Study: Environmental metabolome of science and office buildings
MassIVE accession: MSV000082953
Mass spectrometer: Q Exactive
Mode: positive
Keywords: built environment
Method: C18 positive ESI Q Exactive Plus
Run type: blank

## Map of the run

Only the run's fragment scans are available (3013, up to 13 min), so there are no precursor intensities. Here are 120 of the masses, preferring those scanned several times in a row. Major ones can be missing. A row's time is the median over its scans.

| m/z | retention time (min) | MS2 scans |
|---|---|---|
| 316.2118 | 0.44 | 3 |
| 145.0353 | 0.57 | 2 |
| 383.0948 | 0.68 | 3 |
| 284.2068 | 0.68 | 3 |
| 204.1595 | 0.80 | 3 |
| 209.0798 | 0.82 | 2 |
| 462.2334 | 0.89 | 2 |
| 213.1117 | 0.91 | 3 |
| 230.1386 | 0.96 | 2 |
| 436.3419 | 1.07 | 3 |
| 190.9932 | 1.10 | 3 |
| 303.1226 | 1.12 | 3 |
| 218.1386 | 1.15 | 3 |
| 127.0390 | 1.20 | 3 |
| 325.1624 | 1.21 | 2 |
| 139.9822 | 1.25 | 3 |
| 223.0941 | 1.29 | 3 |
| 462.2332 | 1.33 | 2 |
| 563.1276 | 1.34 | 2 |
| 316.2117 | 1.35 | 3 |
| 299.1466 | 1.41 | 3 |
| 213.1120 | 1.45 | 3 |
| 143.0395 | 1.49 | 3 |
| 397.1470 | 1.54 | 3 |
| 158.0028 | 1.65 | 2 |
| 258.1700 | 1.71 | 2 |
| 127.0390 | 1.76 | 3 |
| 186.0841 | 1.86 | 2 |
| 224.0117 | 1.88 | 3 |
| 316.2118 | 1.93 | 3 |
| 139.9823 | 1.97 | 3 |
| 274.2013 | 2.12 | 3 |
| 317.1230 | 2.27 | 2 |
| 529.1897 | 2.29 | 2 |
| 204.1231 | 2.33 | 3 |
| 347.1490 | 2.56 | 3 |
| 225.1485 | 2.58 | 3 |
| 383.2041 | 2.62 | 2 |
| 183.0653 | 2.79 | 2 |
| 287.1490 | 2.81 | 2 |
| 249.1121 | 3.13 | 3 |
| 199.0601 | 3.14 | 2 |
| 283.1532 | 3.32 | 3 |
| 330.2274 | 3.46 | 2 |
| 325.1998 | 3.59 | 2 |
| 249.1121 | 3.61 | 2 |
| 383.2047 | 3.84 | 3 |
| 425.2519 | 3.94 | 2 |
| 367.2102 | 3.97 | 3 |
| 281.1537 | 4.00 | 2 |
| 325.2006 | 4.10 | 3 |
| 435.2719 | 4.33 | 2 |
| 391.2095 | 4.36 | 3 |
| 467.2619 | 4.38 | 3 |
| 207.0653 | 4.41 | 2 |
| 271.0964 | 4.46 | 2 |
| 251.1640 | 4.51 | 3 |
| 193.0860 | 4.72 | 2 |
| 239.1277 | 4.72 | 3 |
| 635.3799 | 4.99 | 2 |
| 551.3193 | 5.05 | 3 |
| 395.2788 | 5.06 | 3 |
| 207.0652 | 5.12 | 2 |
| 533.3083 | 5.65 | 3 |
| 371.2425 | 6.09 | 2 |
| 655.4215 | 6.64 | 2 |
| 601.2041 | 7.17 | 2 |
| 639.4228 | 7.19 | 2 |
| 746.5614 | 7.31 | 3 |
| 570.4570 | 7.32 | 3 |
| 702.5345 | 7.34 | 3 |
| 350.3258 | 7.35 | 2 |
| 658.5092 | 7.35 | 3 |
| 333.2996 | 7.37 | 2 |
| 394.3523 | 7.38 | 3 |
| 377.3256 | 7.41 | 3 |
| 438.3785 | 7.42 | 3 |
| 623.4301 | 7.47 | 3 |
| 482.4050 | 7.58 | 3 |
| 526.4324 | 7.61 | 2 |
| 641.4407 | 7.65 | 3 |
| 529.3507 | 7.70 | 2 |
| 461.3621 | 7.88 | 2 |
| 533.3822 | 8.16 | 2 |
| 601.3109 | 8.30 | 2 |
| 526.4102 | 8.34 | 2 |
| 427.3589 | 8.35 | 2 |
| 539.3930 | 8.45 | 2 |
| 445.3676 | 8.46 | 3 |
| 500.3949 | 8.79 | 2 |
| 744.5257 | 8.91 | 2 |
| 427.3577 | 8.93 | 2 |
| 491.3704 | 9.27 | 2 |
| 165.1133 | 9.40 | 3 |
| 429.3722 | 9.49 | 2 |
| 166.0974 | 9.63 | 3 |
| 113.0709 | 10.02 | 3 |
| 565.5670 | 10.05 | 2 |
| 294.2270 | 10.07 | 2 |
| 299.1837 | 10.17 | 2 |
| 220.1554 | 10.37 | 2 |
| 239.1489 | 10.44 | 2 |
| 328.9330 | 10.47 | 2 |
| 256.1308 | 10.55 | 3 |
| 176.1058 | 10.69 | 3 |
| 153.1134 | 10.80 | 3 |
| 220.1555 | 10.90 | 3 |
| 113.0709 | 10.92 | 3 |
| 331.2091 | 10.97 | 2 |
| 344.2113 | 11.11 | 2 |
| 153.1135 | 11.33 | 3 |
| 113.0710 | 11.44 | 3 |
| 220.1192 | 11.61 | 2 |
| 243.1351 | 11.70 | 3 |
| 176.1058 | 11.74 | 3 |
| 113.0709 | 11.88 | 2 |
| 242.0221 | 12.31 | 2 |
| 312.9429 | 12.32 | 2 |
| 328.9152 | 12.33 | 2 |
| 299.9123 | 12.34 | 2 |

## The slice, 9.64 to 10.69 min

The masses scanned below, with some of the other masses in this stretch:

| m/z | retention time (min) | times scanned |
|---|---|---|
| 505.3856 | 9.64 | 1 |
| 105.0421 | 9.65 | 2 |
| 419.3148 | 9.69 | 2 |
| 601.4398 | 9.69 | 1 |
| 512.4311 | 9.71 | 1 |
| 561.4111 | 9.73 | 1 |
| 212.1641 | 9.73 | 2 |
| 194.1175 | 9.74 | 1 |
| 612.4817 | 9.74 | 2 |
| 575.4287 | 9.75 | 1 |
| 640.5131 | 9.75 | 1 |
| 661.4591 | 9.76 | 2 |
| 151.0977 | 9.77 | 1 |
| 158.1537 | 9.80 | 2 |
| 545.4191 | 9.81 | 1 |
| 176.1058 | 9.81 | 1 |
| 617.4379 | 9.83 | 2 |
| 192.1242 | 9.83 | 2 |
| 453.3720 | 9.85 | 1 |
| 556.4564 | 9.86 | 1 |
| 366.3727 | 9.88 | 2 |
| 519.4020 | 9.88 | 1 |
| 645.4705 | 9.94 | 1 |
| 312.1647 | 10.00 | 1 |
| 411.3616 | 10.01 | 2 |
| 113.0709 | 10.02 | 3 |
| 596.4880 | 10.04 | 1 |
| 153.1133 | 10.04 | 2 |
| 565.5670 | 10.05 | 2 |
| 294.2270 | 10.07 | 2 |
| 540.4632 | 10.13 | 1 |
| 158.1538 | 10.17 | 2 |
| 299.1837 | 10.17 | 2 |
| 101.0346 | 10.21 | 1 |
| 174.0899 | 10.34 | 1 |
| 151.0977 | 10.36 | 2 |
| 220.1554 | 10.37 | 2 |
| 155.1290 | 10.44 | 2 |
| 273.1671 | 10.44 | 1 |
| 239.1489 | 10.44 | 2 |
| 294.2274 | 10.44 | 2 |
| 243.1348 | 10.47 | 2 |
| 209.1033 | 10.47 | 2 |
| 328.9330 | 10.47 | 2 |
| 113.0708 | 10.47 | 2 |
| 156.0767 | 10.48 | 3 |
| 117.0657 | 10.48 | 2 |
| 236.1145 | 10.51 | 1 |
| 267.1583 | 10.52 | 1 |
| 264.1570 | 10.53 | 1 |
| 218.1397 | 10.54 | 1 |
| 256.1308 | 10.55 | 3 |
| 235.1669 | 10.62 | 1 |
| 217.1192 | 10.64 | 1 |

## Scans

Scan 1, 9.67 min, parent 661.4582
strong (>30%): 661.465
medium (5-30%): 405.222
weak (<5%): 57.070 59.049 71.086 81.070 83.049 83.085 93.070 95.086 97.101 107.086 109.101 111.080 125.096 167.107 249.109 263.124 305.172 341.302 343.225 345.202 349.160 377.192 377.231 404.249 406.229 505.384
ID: Low-mass fragments fit 167.107 C10H15O2+, 109.101 C8H13+, 107.086 C8H11+, 97.101 C7H13+, 95.086 C7H11+, 93.070 C7H9+, 83.085 C6H11+, 83.049 C5H7O+, 81.070 C6H9+, 71.086 C5H11+, 59.049 C3H7O+, 57.070 C4H9+. No formula scored well. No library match.

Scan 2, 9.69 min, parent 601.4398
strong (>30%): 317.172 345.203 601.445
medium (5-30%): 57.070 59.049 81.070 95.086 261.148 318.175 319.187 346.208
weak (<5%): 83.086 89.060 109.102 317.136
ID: Low-mass fragments fit 95.086 C7H11+, 81.070 C6H9+, 59.049 C3H7O+, 57.070 C4H9+. No formula scored well. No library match.

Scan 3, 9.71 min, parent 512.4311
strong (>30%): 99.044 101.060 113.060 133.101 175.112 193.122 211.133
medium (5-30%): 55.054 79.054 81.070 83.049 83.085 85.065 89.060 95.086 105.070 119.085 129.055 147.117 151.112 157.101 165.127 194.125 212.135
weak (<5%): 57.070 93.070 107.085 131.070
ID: Best ion formula, uncertain: C30H58NO5+. (p = 0.78).
Peaks:
55.054 = C4H7+
57.070 = C4H9+
79.054 = C6H7+
81.070 = C6H9+
83.049 = C5H7O+
83.085 = C6H11+
85.065 = C5H9O+
95.086 = C7H11+
99.044 = C5H7O2+
101.060 = C5H9O2+
105.070 = C8H9+
107.085 = C8H11+
113.060 = C6H9O2+
119.085 = C9H11+
129.055 = C6H9O3+
131.070 = C6H11O3+
133.101 = C10H13+
147.117 = C11H15+
151.112 = C10H15O+
157.101 = C12H13+
165.127 = C11H17O+
175.112 = C12H15O+
193.122 = C12H17O2+
211.133 = C12H19O3+

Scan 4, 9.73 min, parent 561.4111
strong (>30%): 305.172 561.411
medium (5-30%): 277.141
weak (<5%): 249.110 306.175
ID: Ion C32H58NaO6+, likely [M+Na]+ of C32H58O6; structure open. (p = 0.99).
Peaks:
277.141 = C14H22NaO4+
305.172 = C16H26NaO4+
561.411 = C32H58NaO6+ precursor

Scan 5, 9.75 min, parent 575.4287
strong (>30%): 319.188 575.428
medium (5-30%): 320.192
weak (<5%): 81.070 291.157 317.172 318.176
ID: Ion C33H60NaO6+, likely [M+Na]+ of C33H60O6; structure open. (p = 0.97).
Peaks:
291.157 = C15H24NaO4+
317.172 = C17H26NaO4+
319.188 = C17H28NaO4+
575.428 = C33H60NaO6+ precursor

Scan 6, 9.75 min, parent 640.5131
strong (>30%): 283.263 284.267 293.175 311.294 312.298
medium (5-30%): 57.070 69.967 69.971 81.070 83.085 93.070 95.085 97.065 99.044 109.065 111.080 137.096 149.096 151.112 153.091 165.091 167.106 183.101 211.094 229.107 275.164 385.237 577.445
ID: Ion C37H70NO7+, likely [M+NH4]+ of C37H66O7; structure open. (p = 0.77).
Peaks:
57.070 = C4H9+
81.070 = C6H9+
83.085 = C6H11+
93.070 = C7H9+
95.085 = C7H11+
97.065 = C6H9O+
99.044 = C5H7O2+
109.065 = C7H9O+
111.080 = C7H11O+
137.096 = C9H13O+
149.096 = C10H13O+
151.112 = C10H15O+
153.091 = C9H13O2+
165.091 = C10H13O2+
167.106 = C10H15O2+
183.101 = C10H15O3+
229.107 = C11H17O5+
275.164 = C17H23O3+
283.263 = C18H35O2+
293.175 = C17H25O4+
311.294 = C20H39O2+
577.445 = C35H61O6+

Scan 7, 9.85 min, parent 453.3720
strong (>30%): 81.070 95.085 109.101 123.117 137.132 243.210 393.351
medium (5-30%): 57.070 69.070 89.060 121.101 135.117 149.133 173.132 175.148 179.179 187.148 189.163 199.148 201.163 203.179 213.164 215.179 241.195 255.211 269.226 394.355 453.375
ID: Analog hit: Betulinic Acid | C=C(C)C1CCC2(C(=O)O)CCC3(C)C(CCC4C5(C)CCC(O)C(C)(C)C5CCC43C)C12 | [M+H-H2O]+ | delta +14.0157 | +CH2. Ion formula C31H49O2+. Probably one more CH2 (methylated form or homolog); the site is not known. Treat the relationship as a lead only.
Peaks:
57.070 = C4H9+
69.070 = C5H9+
81.070 = C6H9+
95.085 = C7H11+
109.101 = C8H13+
123.117 = C9H15+
135.117 = C10H15+
137.132 = C10H17+
149.133 = C11H17+
173.132 = C13H17+
175.148 = C13H19+
179.179 = C13H23+
187.148 = C14H19+
189.163 = C14H21+
199.148 = C15H19+
201.163 = C15H21+
203.179 = C15H23+
213.164 = C16H21+
215.179 = C16H23+
241.195 = C18H25+
243.210 = C18H27+
255.211 = C19H27+
269.226 = C20H29+
393.351 = C29H45+
453.375 = C31H49O2+ precursor

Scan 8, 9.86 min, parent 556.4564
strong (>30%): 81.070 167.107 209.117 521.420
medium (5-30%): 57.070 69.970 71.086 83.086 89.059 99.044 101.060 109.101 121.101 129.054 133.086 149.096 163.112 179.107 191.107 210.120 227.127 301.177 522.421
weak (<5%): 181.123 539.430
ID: Ion C32H62NO6+, likely [M+NH4]+ of C32H58O6; structure open. (p = 0.80).
Peaks:
57.070 = C4H9+
71.086 = C5H11+
81.070 = C6H9+
83.086 = C6H11+
99.044 = C5H7O2+
101.060 = C5H9O2+
109.101 = C8H13+
129.054 = C6H9O3+
149.096 = C10H13O+
163.112 = C11H15O+
167.107 = C10H15O2+
179.107 = C11H15O2+
191.107 = C12H15O2+
209.117 = C12H17O3+
227.127 = C12H19O4+
521.420 = C32H57O5+
539.430 = C32H59O6+

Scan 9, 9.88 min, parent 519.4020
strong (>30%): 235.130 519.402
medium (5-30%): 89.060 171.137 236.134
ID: Low-mass fragments fit 89.060 C4H9O2+. Tentative formulas, best first: C30H56NaO5+, score 0.16. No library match.

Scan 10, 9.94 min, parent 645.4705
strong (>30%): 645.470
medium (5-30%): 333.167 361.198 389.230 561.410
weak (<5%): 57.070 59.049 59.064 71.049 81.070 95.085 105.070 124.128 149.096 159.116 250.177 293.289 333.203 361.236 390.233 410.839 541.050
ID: Ion C37H66NaO7+, likely [M+Na]+ of C37H66O7; structure open. (p = 0.93).
Peaks:
57.070 = C4H9+
81.070 = C6H9+
95.085 = C7H11+
105.070 = C8H9+
149.096 = C10H13O+
159.116 = C12H15+
333.167 = C17H26NaO5+
333.203 = C18H30NaO4+
361.198 = C19H30NaO5+
361.236 = C22H33O4+
389.230 = C21H34NaO5+
561.410 = C32H58NaO6+
645.470 = C37H66NaO7+ precursor

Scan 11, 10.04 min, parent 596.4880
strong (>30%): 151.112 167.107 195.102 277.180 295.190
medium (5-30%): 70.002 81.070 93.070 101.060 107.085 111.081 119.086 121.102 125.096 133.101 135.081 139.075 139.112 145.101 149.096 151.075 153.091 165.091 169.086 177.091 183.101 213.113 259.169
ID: Ion C35H66NO6+, likely [M+NH4]+ of C35H62O6; structure open. (p = 0.95).
Peaks:
81.070 = C6H9+
93.070 = C7H9+
101.060 = C5H9O2+
107.085 = C8H11+
111.081 = C7H11O+
119.086 = C9H11+
133.101 = C10H13+
135.081 = C9H11O+
139.075 = C8H11O2+
139.112 = C9H15O+
145.101 = C11H13+
149.096 = C10H13O+
151.075 = C9H11O2+
151.112 = C10H15O+
153.091 = C9H13O2+
165.091 = C10H13O2+
167.107 = C10H15O2+
169.086 = C9H13O3+
177.091 = C11H13O2+
183.101 = C10H15O3+
195.102 = C11H15O3+
213.113 = C11H17O4+
259.169 = C17H23O2+
277.180 = C17H25O3+
295.190 = C17H27O4+

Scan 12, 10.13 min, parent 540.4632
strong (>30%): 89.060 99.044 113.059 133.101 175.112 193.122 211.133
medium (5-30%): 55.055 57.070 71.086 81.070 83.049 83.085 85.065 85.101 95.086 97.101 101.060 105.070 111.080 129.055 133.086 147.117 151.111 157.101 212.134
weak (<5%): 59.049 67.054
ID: Best ion formula, uncertain: C32H62NO5+. (p = 0.58).
Peaks:
55.055 = C4H7+
57.070 = C4H9+
59.049 = C3H7O+
67.054 = C5H7+
71.086 = C5H11+
81.070 = C6H9+
83.049 = C5H7O+
83.085 = C6H11+
85.065 = C5H9O+
85.101 = C6H13+
95.086 = C7H11+
97.101 = C7H13+
99.044 = C5H7O2+
101.060 = C5H9O2+
105.070 = C8H9+
111.080 = C7H11O+
113.059 = C6H9O2+
129.055 = C6H9O3+
133.101 = C10H13+
147.117 = C11H15+
151.111 = C10H15O+
157.101 = C12H13+
175.112 = C12H15O+
193.122 = C12H17O2+
211.133 = C12H19O3+

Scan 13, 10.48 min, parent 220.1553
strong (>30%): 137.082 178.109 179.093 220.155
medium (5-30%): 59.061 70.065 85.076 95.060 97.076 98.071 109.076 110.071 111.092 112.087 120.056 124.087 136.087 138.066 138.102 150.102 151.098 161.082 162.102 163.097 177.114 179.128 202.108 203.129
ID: Best ion formula, uncertain: C11H18N5+. (p = 0.52).
Peaks:
59.061 = C2H7N2+
70.065 = C4H8N+
85.076 = C4H9N2+
95.060 = C5H7N2+
97.076 = C5H9N2+
98.071 = C4H8N3+
109.076 = C6H9N2+
110.071 = C5H8N3+
111.092 = C6H11N2+
112.087 = C5H10N3+
120.056 = C6H6N3+
124.087 = C6H10N3+
136.087 = C7H10N3+
137.082 = C6H9N4+
138.102 = C7H12N3+
150.102 = C8H12N3+
151.098 = C7H11N4+
161.082 = C8H9N4+
162.102 = C9H12N3+
163.097 = C8H11N4+
178.109 = C8H12N5+
203.129 = C11H15N4+
220.155 = C11H18N5+ precursor

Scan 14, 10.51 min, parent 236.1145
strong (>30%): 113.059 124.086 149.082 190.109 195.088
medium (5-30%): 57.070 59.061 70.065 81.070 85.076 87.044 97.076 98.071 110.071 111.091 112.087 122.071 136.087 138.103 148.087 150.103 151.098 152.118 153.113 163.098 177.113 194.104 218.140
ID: Precursor loses C2H2O to 194.104, CH2O2 to 190.109. Tentative formulas, best first: C10H14N5O2+, score 0.76. If C10H14N5O2+: assigned ions: 195.088 C8H11N4O2+, 194.104 C8H12N5O+, 190.109 C9H12N5+, 163.098 C8H11N4+, 153.113 C7H13N4+, 152.118 C8H14N3+, 151.098 C7H11N4+, 150.103 C8H12N3+, 149.082 C7H9N4+, 148.087 C8H10N3+, 138.103 C7H12N3+, 136.087 C7H10N3+, 124.086 C6H10N3+, 122.071 C6H8N3+, 113.059 C6H9O2+, 112.087 C5H10N3+, 111.091 C6H11N2+, 110.071 C5H8N3+, 98.071 C4H8N3+, 97.076 C5H9N2+, 87.044 C4H7O2+, 85.076 C4H9N2+, 81.070 C6H9+, 70.065 C4H8N+, 59.061 C2H7N2+, 57.070 C4H9+. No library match.

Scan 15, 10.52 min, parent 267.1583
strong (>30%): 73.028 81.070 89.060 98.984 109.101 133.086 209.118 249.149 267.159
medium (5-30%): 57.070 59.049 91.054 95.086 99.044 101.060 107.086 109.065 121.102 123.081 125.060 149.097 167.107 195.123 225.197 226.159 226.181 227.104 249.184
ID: Precursor loses H2O to 249.149. Low-mass fragments fit 149.097 C10H13O+, 133.086 C6H13O3+, 125.060 C7H9O2+, 123.081 C8H11O+, 109.101 C8H13+, 109.065 C7H9O+, 107.086 C8H11+, 101.060 C5H9O2+, 99.044 C5H7O2+, 95.086 C7H11+, 91.054 C7H7+, 89.060 C4H9O2+, 81.070 C6H9+, 73.028 C3H5O2+, 59.049 C3H7O+, 57.070 C4H9+. Possible markers: 133.086 (polyethylene glycol unit), 89.060 (polyethylene glycol unit). No formula scored well. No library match.

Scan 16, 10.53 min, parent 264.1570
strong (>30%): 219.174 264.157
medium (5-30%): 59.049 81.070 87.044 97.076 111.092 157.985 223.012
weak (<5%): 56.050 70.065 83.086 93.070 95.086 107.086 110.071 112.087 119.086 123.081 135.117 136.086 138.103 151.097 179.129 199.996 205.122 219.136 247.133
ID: Precursor loses CH3NO to 219.136. Low-mass fragments fit 135.117 C10H15+, 123.081 C8H11O+, 112.087 C5H10N3+, 111.092 C6H11N2+, 107.086 C8H11+, 97.076 C5H9N2+, 95.086 C7H11+, 93.070 C7H9+, 87.044 C4H7O2+, 83.086 C6H11+, 81.070 C6H9+, 70.065 C4H8N+, 59.049 C3H7O+, 56.050 C3H6N+. No formula scored well. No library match.

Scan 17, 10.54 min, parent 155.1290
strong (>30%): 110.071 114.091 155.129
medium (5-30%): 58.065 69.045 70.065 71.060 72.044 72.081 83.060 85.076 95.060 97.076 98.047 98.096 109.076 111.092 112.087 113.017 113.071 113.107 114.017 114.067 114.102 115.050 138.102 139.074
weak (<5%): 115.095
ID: Composition C7H15N4+; not identified further. (p = 0.99).
Peaks:
58.065 = C3H8N+
69.045 = C3H5N2+
70.065 = C4H8N+
71.060 = C3H7N2+
72.081 = C4H10N+
83.060 = C4H7N2+
85.076 = C4H9N2+
95.060 = C5H7N2+
97.076 = C5H9N2+
98.096 = C6H12N+
109.076 = C6H9N2+
110.071 = C5H8N3+
111.092 = C6H11N2+
112.087 = C5H10N3+
113.107 = C6H13N2+
114.102 = C5H12N3+
138.102 = C7H12N3+
155.129 = C7H15N4+ precursor

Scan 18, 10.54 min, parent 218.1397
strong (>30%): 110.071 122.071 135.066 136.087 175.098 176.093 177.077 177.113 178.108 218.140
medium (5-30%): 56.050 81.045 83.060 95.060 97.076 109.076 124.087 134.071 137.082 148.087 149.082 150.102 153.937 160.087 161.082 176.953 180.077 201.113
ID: Best ion formula, uncertain: C11H16N5+. This scan alone may not settle the call. (p = 0.79).
Peaks:
56.050 = C3H6N+
81.045 = C4H5N2+
83.060 = C4H7N2+
95.060 = C5H7N2+
97.076 = C5H9N2+
109.076 = C6H9N2+
110.071 = C5H8N3+
122.071 = C6H8N3+
124.087 = C6H10N3+
134.071 = C7H8N3+
135.066 = C6H7N4+
136.087 = C7H10N3+
137.082 = C6H9N4+
148.087 = C8H10N3+
149.082 = C7H9N4+
150.102 = C8H12N3+
160.087 = C9H10N3+
161.082 = C8H9N4+
175.098 = C9H11N4+
176.093 = C8H10N5+
178.108 = C8H12N5+
201.113 = C11H13N4+
218.140 = C11H16N5+ precursor

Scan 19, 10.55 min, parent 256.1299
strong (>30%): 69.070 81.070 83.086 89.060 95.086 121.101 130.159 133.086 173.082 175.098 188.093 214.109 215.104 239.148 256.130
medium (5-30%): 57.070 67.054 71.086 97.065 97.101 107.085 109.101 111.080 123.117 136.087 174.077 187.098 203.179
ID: Low-mass fragments fit 174.077 C8H8N5+, 173.082 C9H9N4+, 136.087 C7H10N3+, 133.086 C6H13O3+, 130.159 C8H20N+, 123.117 C9H15+, 109.101 C8H13+, 107.085 C8H11+, 97.101 C7H13+, 97.065 C6H9O+, 95.086 C7H11+, 89.060 C4H9O2+, 83.086 C6H11+, 81.070 C6H9+, 71.086 C5H11+, 69.070 C5H9+, 67.054 C5H7+, 57.070 C4H9+. Possible markers: 133.086 (polyethylene glycol unit), 89.060 (polyethylene glycol unit). No formula scored well. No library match.

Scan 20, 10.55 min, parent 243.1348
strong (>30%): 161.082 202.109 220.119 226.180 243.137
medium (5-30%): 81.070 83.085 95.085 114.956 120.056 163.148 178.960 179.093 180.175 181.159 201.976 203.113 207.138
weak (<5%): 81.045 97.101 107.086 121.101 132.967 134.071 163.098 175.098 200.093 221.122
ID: Composition C12H15N6+; not identified further. Another ion of the same compound would help confirm this.

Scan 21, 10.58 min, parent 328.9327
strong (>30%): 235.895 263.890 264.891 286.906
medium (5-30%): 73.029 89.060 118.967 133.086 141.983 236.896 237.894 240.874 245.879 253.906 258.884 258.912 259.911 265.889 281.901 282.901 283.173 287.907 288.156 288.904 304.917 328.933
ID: Likely inorganic or metal-containing ion. (p = 0.80)

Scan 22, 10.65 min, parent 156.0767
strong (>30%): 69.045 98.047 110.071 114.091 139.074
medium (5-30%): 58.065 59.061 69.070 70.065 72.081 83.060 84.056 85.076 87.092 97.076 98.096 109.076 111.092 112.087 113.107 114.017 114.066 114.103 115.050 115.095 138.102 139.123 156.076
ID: Tentatively histidine, NC(Cc1c[nH]cn1)C(=O)O (C6H9N3O2, [M+H]+). (p = 0.56).
Possible structures for C6H9N3O2 [M+H]+ (probability):
histidine, NC(Cc1c[nH]cn1)C(=O)O, p=0.56
none of these, p=0.44
Peaks:
58.065 = C3H8N+
59.061 = C2H7N2+
69.045 = C3H5N2+
69.070 = C5H9+
70.065 = C4H8N+
72.081 = C4H10N+
83.060 = C4H7N2+
84.056 = C3H6N3+
85.076 = C4H9N2+
97.076 = C5H9N2+
110.071 = C5H8N3+
112.087 = C5H10N3+
114.066 = C4H8N3O+
115.050 = C4H7N2O2+
139.074 = C6H9N3O+•
156.076 = C6H10N3O2+ precursor

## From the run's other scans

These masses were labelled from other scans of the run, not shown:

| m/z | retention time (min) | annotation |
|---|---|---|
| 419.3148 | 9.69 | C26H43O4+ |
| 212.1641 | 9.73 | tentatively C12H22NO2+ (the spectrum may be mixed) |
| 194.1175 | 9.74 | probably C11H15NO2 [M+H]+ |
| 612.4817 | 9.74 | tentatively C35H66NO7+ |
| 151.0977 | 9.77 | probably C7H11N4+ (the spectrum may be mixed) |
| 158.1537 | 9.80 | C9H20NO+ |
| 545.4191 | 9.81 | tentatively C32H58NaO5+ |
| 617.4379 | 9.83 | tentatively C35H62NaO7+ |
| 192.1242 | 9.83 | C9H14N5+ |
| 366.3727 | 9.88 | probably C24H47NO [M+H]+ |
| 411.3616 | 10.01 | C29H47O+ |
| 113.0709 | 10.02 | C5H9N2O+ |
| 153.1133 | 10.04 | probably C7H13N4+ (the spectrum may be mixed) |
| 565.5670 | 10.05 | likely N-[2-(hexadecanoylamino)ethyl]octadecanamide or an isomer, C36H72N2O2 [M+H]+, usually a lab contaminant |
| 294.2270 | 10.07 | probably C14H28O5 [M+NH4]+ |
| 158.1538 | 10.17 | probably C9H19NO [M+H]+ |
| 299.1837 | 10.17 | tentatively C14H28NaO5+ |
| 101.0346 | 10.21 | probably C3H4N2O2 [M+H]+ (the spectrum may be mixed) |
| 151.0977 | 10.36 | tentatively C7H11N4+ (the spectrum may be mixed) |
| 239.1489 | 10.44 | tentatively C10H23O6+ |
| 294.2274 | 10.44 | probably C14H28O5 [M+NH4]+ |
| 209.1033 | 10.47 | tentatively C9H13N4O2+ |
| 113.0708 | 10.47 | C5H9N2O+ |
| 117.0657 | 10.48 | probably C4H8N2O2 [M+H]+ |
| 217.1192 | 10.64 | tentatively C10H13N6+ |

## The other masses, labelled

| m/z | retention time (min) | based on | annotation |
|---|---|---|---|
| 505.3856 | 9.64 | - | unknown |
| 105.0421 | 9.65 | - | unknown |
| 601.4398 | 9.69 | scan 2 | unknown |
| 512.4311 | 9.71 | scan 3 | tentatively C30H58NO5+ |
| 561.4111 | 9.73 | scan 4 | probably C32H58O6 [M+Na]+ |
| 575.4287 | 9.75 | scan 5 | probably C33H60O6 [M+Na]+ |
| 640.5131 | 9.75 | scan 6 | probably C37H66O7 [M+NH4]+ |
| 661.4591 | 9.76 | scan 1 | unknown |
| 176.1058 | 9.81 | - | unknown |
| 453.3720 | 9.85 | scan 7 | C31H49O2+ |
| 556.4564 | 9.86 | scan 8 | probably C32H58O6 [M+NH4]+ |
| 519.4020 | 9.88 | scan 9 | unknown |
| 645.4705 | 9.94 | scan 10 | probably C37H66O7 [M+Na]+ |
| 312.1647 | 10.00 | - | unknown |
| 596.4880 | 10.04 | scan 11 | probably C35H62O6 [M+NH4]+ |
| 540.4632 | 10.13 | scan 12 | tentatively C32H62NO5+ |
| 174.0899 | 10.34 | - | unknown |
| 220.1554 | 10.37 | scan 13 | tentatively C11H18N5+ |
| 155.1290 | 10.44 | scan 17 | C7H15N4+ |
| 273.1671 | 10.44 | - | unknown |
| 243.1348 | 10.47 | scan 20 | probably C12H15N6+ |
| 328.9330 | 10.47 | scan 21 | probably an inorganic or metal-containing ion |
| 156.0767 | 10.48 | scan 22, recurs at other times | tentatively histidine, C6H9N3O2 [M+H]+ (perhaps background, or a peak's tail) |
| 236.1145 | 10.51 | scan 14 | unknown |
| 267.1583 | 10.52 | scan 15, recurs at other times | unknown (perhaps background, or a peak's tail) |
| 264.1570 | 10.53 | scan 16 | unknown |
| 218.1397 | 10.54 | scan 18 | tentatively C11H16N5+ |
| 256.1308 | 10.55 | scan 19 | unknown |
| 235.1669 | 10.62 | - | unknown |